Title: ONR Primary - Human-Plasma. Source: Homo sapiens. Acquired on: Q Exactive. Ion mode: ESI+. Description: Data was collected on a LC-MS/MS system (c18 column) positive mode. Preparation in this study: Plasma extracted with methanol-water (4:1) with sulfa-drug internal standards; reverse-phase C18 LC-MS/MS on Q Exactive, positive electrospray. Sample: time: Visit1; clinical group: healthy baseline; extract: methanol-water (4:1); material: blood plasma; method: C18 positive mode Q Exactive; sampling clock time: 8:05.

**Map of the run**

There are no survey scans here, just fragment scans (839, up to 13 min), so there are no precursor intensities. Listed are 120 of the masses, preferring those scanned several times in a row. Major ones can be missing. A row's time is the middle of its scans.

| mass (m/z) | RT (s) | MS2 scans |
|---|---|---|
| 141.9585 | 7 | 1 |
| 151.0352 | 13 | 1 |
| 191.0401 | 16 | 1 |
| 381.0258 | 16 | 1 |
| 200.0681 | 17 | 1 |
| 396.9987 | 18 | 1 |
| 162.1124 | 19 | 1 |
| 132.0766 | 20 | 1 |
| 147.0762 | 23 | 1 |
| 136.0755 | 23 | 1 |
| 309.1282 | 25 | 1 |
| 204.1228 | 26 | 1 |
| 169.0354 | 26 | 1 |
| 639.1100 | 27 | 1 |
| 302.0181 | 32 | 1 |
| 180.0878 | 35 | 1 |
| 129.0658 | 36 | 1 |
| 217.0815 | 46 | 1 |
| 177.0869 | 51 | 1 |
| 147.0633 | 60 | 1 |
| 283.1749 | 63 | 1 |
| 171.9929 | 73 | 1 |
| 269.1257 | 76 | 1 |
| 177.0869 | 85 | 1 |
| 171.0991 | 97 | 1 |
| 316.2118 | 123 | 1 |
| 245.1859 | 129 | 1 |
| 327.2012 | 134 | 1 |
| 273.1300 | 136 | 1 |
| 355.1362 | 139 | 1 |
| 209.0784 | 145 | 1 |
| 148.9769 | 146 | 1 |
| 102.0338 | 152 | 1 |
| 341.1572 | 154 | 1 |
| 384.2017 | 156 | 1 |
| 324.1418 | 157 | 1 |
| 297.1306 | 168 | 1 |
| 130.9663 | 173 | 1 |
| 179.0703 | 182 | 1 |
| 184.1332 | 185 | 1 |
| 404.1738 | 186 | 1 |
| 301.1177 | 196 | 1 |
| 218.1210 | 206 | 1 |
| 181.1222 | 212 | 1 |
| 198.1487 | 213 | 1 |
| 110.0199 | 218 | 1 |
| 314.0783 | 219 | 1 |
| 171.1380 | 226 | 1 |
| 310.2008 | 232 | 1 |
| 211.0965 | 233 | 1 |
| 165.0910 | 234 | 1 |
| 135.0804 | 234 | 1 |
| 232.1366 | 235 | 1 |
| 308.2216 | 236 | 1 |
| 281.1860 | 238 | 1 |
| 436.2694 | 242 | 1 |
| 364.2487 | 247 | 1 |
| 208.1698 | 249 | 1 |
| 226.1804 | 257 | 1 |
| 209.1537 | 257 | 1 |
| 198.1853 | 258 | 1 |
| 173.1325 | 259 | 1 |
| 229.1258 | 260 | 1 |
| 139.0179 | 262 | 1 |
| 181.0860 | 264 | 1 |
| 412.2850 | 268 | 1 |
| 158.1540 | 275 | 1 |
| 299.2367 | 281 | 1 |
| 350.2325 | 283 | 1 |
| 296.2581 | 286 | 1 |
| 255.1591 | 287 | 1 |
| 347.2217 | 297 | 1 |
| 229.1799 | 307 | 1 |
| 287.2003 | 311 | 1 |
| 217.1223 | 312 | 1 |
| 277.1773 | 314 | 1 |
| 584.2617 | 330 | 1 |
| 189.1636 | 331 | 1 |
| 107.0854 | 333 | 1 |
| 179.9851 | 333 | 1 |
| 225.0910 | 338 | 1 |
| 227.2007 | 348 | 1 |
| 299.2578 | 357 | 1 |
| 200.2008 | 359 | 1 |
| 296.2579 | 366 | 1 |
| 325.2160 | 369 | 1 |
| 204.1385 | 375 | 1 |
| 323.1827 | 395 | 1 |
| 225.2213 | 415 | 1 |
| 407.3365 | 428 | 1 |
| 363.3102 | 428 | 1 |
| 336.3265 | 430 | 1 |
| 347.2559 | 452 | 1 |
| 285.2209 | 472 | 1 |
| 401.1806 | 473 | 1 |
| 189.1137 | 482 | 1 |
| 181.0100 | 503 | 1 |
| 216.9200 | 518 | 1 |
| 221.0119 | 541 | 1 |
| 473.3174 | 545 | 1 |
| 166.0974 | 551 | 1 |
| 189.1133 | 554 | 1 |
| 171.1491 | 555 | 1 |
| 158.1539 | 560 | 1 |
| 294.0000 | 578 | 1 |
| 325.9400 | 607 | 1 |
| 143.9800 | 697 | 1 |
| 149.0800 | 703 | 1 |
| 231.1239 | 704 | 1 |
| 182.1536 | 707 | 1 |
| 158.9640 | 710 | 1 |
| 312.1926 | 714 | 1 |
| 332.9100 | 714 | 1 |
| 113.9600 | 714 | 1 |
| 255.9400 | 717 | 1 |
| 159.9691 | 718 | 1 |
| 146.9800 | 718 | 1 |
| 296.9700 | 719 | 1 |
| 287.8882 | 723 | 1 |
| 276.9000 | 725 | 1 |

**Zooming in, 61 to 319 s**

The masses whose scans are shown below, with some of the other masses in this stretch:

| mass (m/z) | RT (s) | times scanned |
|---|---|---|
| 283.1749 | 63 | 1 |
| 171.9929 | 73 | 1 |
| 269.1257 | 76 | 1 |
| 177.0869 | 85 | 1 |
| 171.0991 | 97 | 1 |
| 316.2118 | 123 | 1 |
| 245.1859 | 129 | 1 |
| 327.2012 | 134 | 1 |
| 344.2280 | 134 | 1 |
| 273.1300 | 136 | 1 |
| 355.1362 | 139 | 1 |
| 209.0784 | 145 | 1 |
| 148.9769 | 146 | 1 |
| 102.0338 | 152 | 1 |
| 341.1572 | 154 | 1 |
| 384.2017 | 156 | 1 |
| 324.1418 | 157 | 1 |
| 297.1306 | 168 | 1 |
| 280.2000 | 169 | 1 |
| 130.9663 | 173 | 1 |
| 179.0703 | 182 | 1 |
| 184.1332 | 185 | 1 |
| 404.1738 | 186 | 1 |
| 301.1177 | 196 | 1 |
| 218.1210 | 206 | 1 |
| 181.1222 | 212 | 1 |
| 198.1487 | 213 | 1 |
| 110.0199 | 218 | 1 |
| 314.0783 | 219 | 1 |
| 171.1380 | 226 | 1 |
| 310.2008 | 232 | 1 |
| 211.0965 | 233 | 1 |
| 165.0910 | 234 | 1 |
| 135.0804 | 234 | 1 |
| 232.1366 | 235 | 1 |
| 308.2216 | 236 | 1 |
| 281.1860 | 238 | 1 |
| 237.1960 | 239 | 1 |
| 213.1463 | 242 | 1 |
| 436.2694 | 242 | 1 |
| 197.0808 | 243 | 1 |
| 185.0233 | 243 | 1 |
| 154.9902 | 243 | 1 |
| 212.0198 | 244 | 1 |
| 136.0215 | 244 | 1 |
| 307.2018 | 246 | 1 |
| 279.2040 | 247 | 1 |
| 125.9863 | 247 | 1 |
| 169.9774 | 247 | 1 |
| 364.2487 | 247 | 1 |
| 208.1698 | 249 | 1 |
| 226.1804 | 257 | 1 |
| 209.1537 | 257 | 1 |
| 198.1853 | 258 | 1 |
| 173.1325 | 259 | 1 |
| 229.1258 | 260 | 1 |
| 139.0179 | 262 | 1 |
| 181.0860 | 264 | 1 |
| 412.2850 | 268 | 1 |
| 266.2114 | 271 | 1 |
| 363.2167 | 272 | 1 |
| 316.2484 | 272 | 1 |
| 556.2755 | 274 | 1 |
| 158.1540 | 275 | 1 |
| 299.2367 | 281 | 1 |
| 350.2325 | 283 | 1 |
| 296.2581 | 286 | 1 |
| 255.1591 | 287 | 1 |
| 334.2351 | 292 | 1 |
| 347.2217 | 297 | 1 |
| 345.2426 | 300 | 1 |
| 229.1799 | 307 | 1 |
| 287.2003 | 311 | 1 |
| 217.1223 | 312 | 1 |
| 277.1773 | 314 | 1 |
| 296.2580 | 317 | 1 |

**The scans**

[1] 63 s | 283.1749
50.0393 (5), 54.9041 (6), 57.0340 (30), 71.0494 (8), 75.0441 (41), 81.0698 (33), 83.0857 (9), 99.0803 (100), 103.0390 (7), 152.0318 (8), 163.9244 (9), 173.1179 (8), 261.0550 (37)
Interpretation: Likely formula C12H26O7 ([M+H]+, ion C12H27O7+). (p = 0.91).
Ranked candidates for C12H26O7 [M+H]+:
- CCC(CO)(COCC(O)CO)COCC(O)CO (38%)
- OCCCCC(COCC(O)CO)OCC(O)CO (4%)
- something else (58%)
Peak formulas, by exact mass:
- 57.0340 C3H5O+
- 71.0494 C4H7O+
- 75.0441 C3H7O2+
- 81.0698 C6H9+
- 83.0857 C6H11+
- 99.0803 C6H11O+
- 103.0390 C4H7O3+
- 173.1179 C9H17O3+

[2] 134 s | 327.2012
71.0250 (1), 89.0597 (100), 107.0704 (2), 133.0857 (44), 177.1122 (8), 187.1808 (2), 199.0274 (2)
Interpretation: The ion is C14H31O8+. (p = 1.00).
Peak formulas, by exact mass:
- 89.0597 C4H9O2+
- 133.0857 C6H13O3+
- 177.1122 C8H17O4+

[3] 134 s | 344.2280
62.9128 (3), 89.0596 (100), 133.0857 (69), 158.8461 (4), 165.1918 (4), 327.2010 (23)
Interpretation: heptaethylene glycol, OCCOCCOCCOCCOCCOCCOCCO; C14H30O8, [M+NH4]+. No standard was run. (p = 0.94). Likely class: Organooxygen compounds.
Ranked candidates for C14H30O8 [M+NH4]+:
- heptaethylene glycol, OCCOCCOCCOCCOCCOCCOCCO (94%)
- something else (6%)
Peak formulas, by exact mass:
- 89.0596 C4H9O2+ (piece *CCOCCO)
- 133.0857 C6H13O3+ (piece *CCOCCOCCO)
- 327.2010 C14H31O8+ (loss of NH3)

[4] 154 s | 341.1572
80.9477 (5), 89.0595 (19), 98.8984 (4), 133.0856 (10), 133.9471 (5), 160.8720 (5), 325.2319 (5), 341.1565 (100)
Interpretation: By mass alone: 133.0856 C6H13O3+, 89.0595 C4H9O2+. Formula: undetermined. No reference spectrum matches.

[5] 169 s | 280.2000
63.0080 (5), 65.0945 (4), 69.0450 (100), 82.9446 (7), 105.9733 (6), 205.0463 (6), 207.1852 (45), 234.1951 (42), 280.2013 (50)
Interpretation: Neutral losses: CH2O2 to 234.1951. By mass alone: 69.0450 C3H5N2+. Formula: undetermined. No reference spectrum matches.

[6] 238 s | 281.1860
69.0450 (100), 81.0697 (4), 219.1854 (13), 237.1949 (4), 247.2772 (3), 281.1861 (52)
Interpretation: Likely formula C15H24N2O3 ([M+H]+, ion C15H25N2O3+). (p = 0.79).
Peak formulas, by exact mass:
- 69.0450 C3H5N2+
- 219.1854 C14H23N2+ (loss of CH2O3)
- 281.1861 C15H25N2O3+ precursor

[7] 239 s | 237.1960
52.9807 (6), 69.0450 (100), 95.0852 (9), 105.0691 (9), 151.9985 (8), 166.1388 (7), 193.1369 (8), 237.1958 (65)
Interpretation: Likely formula C14H24N2O ([M+H]+, ion C14H25N2O+). (p = 0.87).
Peak formulas, by exact mass:
- 69.0450 C3H5N2+
- 95.0852 C7H11+
- 105.0691 C8H9+
- 237.1958 C14H25N2O+ precursor

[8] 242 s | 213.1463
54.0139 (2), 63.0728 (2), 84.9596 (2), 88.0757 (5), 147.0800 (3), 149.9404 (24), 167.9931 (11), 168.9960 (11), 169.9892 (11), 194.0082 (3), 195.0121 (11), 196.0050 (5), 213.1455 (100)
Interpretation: Reads as inorganic or metal-containing ion. A better scan would help confirm this. (p = 0.78)

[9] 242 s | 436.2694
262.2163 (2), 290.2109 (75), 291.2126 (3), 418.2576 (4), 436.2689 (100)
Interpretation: The ion is C24H38NO6+. A better scan would help confirm this. (p = 0.96).
Peak formulas, by exact mass:
- 290.2109 C18H28NO2+
- 418.2576 C24H36NO5+ (loss of H2O)
- 436.2689 C24H38NO6+ precursor

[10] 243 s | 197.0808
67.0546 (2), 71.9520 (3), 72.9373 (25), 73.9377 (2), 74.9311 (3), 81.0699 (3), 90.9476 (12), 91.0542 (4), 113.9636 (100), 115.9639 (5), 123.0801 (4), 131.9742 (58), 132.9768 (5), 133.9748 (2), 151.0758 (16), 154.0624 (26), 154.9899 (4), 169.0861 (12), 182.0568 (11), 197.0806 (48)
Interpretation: Likely formula C10H12O4 ([M+H]+, ion C10H13O4+). Some main peaks are unassigned, so the spectrum may be mixed.

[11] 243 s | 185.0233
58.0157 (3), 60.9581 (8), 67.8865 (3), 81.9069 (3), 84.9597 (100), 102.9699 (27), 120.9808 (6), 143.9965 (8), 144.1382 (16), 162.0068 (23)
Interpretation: Likely calcium adduct ion: CaC5H9N2O3+. (p = 0.93)

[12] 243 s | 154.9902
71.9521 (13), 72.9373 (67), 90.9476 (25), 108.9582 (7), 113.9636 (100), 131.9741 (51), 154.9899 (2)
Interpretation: Reads as inorganic or metal-containing ion. (p = 0.80)

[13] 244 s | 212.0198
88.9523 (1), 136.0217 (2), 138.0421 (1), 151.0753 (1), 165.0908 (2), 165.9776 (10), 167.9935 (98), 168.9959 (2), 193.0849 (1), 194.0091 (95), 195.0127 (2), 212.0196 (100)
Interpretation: [M+H]+ of C9H9NOS2, probably 2-(1,3-benzothiazol-2-ylsulfanyl)ethanol, OCCSc1nc2ccccc2s1. (p = 0.79).
Ranked candidates for C9H9NOS2 [M+H]+:
- 2-(1,3-benzothiazol-2-ylsulfanyl)ethanol, OCCSc1nc2ccccc2s1 (79%)
- something else (21%)
Peak formulas, by exact mass:
- 165.9776 C7H4NS2+ (loss of C2H6O)
- 167.9935 C7H6NS2+ (loss of C2H4O)
- 194.0091 C9H8NS2+ (loss of H2O)
- 212.0196 C9H10NOS2+ precursor

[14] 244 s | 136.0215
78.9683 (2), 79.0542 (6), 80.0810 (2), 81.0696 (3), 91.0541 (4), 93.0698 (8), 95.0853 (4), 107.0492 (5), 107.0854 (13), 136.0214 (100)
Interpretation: Formula: undetermined. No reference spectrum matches.

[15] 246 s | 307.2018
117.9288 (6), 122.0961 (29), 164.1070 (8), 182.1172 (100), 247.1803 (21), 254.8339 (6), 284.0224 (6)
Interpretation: Likely formula C17H26N2O3 ([M+H]+, ion C17H27N2O3+). (p = 0.79).
Peak formulas, by exact mass:
- 122.0961 C8H12N+
- 164.1070 C10H14NO+
- 182.1172 C10H16NO2+
- 247.1803 C15H23N2O+ (loss of C2H4O2)

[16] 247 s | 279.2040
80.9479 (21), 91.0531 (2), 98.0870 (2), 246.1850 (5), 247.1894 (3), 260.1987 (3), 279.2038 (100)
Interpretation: Tentative composition C14H28N2NaO2+. This ion alone may not settle the call.

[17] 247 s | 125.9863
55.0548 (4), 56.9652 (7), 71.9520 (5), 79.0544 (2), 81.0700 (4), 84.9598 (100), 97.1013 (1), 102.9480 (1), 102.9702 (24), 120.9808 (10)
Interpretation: Likely calcium adduct ion: CaC3H4NO2+. (p = 0.65)

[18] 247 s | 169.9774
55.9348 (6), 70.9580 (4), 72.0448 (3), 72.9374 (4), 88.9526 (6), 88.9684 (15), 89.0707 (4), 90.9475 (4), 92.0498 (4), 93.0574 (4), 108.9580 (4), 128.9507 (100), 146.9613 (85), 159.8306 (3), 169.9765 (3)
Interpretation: Reads as inorganic or metal-containing ion. (p = 0.80)

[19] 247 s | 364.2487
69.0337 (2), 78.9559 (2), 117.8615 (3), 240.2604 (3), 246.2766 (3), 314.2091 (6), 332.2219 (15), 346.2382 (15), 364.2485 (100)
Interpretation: The ion is C21H34NO4+. A better scan would help confirm this. (p = 0.96).
Ranked candidates for C21H33NO4 [M+H]+:
- Cardiopetalidine, CCN1CC2(C)CCC(O)C34C5CC6CCC(O)(C5C6O)C(O)(CC23)C14 (11%)
- COc1cc2c(cc1OCCCO)CCN1CC(CC(C)C)C(O)CC21 (5%)
- CCN1CC2(C)CCC(O)C34C1C(CC23)C1(O)CC2(OC)CC4C21CO (5%)
- CCN1CC2(C)CCC(O)C34C5CC6C(O)CC(O)(C(CC23)C14)C5C6O (4%)
- something else (75%)
Peak formulas, by exact mass:
- 69.0337 C4H5O+
- 332.2219 C20H30NO3+ (loss of CH4O)
- 346.2382 C21H32NO3+ (loss of H2O)
- 364.2485 C21H34NO4+ precursor

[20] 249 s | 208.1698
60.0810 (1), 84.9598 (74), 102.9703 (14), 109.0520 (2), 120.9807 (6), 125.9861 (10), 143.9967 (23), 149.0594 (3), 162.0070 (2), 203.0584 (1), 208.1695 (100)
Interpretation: Tentative composition C13H22NO+. A better scan would help confirm this. Some main peaks are unassigned, so the spectrum may be mixed.

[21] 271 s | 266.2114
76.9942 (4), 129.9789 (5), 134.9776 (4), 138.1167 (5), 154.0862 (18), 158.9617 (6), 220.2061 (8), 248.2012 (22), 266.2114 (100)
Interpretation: The ion is C16H28NO2+. (p = 1.00).
Peak formulas, by exact mass:
- 154.0862 C8H12NO2+
- 220.2061 C15H26N+ (loss of CH2O2)
- 248.2012 C16H26NO+ (loss of H2O)
- 266.2114 C16H28NO2+ precursor

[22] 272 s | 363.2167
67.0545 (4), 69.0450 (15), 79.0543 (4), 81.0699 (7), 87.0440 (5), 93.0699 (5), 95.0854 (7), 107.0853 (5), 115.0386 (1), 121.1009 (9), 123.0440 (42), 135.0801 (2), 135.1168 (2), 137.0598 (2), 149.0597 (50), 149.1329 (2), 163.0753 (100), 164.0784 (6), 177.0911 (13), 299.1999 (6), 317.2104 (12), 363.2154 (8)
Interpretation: The ion is C21H31O5+. (p = 1.00).
Peak formulas, by exact mass:
- 67.0545 C5H7+
- 79.0543 C6H7+
- 81.0699 C6H9+
- 87.0440 C4H7O2+
- 93.0699 C7H9+
- 95.0854 C7H11+
- 107.0853 C8H11+
- 121.1009 C9H13+
- 123.0440 C7H7O2+
- 149.0597 C9H9O2+
- 163.0753 C10H11O2+
- 177.0911 C11H13O2+
- 299.1999 C20H27O2+ (loss of CH2O2 + H2O)
- 317.2104 C20H29O3+ (loss of CH2O2)
- 363.2154 C21H31O5+ precursor

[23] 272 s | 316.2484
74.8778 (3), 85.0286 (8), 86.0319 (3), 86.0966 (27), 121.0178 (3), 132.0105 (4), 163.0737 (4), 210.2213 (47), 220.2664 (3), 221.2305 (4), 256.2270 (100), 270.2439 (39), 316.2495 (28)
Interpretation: The ion is C17H34NO4+. (p = 1.00).
Peak formulas, by exact mass:
- 85.0286 C4H5O2+
- 86.0966 C5H12N+
- 210.2213 C14H28N+
- 256.2270 C15H30NO2+ (loss of C2H4O2)
- 316.2495 C17H34NO4+ precursor

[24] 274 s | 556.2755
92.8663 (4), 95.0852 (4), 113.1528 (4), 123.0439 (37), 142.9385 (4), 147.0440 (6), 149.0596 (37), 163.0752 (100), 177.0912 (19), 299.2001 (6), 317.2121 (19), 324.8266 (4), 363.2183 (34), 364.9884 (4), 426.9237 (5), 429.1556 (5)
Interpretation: The ion is C27H42NO11+. (p = 0.93).
Peak formulas, by exact mass:
- 95.0852 C7H11+
- 123.0439 C7H7O2+
- 147.0440 C9H7O2+
- 149.0596 C9H9O2+
- 163.0752 C10H11O2+
- 177.0912 C11H13O2+
- 299.2001 C20H27O2+
- 363.2183 C24H29NO2+•

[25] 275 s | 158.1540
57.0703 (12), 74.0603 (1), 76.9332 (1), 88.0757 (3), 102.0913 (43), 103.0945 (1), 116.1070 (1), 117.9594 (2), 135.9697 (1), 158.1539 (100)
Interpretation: Likely formula C9H19NO ([M+H]+, ion C9H20NO+). (p = 0.99).
Peak formulas, by exact mass:
- 57.0703 C4H9+
- 88.0757 C4H10NO+ (loss of C5H10)
- 102.0913 C5H12NO+ (loss of C4H8)
- 158.1539 C9H20NO+ precursor

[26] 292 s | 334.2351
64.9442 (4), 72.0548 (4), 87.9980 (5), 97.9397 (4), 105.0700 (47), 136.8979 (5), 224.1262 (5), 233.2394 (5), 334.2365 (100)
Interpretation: The ion is C18H33NNaO3+. This ion alone may not settle the call. (p = 0.92).
Peak formulas, by exact mass:
- 105.0700 C8H9+
- 224.1262 C10H19NNaO3+
- 334.2365 C18H33NNaO3+ precursor

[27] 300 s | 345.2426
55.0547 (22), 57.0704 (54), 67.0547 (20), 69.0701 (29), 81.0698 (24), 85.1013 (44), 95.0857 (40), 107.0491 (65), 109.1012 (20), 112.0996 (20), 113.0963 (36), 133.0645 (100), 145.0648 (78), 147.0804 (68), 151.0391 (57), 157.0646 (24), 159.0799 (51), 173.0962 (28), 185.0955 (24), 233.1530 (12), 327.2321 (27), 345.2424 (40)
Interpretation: The ion is C22H33O3+. (p = 1.00).
Peak formulas, by exact mass:
- 55.0547 C4H7+
- 57.0704 C4H9+
- 67.0547 C5H7+
- 69.0701 C5H9+
- 81.0698 C6H9+
- 85.1013 C6H13+
- 95.0857 C7H11+
- 107.0491 C7H7O+
- 109.1012 C8H13+
- 113.0963 C7H13O+
- 133.0645 C9H9O+
- 145.0648 C10H9O+
- 147.0804 C10H11O+
- 151.0391 C8H7O3+
- 157.0646 C11H9O+
- 159.0799 C11H11O+
- 173.0962 C12H13O+
- 185.0955 C13H13O+
- 233.1530 C15H21O2+
- 327.2321 C22H31O2+ (loss of H2O)
- 345.2424 C22H33O3+ precursor

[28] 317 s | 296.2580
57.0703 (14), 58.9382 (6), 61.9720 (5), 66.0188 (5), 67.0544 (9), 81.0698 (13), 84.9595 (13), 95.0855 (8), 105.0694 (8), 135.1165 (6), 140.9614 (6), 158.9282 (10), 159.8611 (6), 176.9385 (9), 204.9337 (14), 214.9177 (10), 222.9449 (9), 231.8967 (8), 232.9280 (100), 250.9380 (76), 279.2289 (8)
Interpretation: Reads as inorganic or metal-containing ion. (p = 0.80)

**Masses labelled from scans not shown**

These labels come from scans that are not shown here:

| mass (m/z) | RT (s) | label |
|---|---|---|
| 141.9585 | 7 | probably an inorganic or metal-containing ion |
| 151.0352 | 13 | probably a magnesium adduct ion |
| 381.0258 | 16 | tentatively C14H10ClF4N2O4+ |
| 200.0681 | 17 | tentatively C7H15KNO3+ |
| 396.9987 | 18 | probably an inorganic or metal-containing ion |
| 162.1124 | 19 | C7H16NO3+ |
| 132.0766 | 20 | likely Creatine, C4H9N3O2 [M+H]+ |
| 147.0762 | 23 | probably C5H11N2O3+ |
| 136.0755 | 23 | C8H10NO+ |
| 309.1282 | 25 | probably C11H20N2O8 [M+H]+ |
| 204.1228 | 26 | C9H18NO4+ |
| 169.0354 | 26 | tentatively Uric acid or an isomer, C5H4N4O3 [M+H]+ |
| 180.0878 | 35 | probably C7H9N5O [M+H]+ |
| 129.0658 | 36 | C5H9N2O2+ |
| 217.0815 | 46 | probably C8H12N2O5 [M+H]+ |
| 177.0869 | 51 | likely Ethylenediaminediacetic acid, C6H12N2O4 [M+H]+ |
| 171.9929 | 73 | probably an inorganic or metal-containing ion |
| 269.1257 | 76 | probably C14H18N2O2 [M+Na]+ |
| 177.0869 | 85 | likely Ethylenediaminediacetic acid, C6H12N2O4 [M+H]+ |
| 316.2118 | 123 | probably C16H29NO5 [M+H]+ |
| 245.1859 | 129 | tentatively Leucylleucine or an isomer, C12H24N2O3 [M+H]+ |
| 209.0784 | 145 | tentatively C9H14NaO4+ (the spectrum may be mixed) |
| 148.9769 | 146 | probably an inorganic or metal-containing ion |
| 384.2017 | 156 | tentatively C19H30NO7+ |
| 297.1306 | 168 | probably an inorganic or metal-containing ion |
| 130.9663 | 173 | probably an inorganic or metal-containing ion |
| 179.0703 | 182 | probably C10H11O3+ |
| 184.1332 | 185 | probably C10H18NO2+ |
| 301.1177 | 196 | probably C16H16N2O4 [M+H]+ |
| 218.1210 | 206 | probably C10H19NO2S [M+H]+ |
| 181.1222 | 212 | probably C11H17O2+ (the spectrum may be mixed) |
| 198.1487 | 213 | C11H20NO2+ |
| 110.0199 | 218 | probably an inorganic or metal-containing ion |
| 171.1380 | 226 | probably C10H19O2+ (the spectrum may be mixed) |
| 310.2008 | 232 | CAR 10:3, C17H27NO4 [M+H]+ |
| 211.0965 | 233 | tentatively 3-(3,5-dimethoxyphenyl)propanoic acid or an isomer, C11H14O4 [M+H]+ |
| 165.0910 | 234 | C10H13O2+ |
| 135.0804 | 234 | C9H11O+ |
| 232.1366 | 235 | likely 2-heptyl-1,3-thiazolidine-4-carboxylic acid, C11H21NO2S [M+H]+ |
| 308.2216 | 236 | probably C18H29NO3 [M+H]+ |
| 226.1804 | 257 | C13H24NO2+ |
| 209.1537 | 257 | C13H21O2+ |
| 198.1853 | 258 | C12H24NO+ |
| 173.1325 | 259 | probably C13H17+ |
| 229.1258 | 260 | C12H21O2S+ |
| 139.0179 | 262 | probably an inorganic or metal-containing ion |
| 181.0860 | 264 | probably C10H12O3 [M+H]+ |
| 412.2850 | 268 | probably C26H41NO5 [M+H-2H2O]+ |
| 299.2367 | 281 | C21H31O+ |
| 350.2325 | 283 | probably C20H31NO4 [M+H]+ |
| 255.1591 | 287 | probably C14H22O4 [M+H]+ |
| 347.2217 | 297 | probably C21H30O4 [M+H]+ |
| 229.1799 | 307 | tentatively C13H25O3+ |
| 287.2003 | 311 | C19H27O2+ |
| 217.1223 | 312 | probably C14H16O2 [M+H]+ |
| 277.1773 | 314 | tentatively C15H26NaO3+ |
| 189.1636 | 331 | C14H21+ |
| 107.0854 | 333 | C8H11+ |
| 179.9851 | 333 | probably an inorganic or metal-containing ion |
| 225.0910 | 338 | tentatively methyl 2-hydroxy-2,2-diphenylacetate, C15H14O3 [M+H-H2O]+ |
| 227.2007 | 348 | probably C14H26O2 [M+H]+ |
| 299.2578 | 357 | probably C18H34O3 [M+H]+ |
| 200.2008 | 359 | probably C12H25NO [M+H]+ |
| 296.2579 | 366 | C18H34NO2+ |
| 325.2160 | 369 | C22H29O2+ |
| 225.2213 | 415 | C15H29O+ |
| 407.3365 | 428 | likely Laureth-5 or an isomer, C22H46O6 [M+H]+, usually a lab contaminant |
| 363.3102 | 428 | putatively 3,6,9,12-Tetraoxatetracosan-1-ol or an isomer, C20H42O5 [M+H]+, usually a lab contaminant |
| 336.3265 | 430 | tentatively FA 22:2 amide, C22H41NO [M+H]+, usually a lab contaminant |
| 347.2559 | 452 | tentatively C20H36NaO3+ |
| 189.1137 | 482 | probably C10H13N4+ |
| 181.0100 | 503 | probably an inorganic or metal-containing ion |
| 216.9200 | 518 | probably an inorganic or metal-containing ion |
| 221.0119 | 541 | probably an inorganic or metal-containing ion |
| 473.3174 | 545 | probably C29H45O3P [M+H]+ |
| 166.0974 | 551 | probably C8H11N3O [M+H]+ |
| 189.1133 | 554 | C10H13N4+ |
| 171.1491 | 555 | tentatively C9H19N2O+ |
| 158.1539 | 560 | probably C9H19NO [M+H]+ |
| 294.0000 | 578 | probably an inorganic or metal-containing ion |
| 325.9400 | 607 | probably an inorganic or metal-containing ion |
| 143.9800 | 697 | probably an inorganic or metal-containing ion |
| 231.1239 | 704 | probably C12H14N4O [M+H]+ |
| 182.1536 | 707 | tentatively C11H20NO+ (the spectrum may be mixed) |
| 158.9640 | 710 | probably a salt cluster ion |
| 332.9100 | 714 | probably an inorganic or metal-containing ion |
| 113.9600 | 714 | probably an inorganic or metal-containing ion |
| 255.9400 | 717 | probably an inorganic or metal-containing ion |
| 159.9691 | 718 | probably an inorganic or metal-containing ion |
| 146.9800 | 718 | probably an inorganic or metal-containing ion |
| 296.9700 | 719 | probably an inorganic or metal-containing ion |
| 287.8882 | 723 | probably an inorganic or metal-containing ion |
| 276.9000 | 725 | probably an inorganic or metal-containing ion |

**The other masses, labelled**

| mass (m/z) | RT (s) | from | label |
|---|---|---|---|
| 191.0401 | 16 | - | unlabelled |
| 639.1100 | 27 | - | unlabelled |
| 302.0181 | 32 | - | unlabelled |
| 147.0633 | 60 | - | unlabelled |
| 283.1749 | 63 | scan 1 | probably C12H26O7 [M+H]+ |
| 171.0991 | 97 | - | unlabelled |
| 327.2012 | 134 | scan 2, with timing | probably [M+H]+ of the molecule that gives 344.2280 (heptaethylene glycol), usually a lab contaminant |
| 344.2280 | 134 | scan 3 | heptaethylene glycol, C14H30O8 [M+NH4]+, usually a lab contaminant |
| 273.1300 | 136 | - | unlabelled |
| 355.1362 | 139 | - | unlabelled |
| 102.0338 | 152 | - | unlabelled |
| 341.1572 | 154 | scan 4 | unlabelled |
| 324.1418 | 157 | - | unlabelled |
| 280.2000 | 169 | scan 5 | unlabelled |
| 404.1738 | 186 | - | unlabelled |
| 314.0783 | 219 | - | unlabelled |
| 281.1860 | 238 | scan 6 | probably C15H24N2O3 [M+H]+ |
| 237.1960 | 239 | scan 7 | probably C14H24N2O [M+H]+ |
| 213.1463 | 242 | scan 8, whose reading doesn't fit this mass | unlabelled |
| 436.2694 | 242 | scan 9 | probably C24H38NO6+ |
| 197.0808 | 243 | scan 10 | probably C10H12O4 [M+H]+ (the spectrum may be mixed) |
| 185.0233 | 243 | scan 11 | probably a calcium adduct ion |
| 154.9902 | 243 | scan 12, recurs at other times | probably an inorganic or metal-containing ion (perhaps background, or a peak's tail) |
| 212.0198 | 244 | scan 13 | likely 2-(1,3-benzothiazol-2-ylsulfanyl)ethanol, C9H9NOS2 [M+H]+, usually a lab contaminant |
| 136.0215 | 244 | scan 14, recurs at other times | unlabelled (perhaps background, or a peak's tail) |
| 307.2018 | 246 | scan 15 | probably C17H26N2O3 [M+H]+ |
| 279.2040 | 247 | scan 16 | tentatively C14H28N2NaO2+ |
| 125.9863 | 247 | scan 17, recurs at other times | probably a calcium adduct ion (perhaps background, or a peak's tail) |
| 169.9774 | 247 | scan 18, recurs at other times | probably an inorganic or metal-containing ion (perhaps background, or a peak's tail) |
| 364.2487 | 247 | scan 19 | probably C21H34NO4+ |
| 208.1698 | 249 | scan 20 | tentatively C13H22NO+ (the spectrum may be mixed) |
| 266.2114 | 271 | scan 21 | C16H28NO2+ |
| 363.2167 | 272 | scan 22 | C21H31O5+ |
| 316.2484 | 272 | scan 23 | C17H34NO4+ |
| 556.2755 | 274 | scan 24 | C27H42NO11+ |
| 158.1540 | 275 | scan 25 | probably C9H19NO [M+H]+ |
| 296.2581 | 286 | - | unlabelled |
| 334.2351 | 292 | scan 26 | probably C18H33NNaO3+ |
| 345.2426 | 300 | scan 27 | C22H33O3+ |
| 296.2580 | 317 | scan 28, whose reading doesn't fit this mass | unlabelled |
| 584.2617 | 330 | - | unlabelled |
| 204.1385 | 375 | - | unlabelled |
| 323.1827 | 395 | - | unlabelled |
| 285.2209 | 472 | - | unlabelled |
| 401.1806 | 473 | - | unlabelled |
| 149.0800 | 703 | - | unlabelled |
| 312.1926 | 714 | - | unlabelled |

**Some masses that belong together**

- At 134 s, 2 masses probably come from one molecule, heptaethylene glycol (C14H30O8), usually a lab contaminant: 344.2280 [M+NH4]+ and 327.2012 [M+H]+.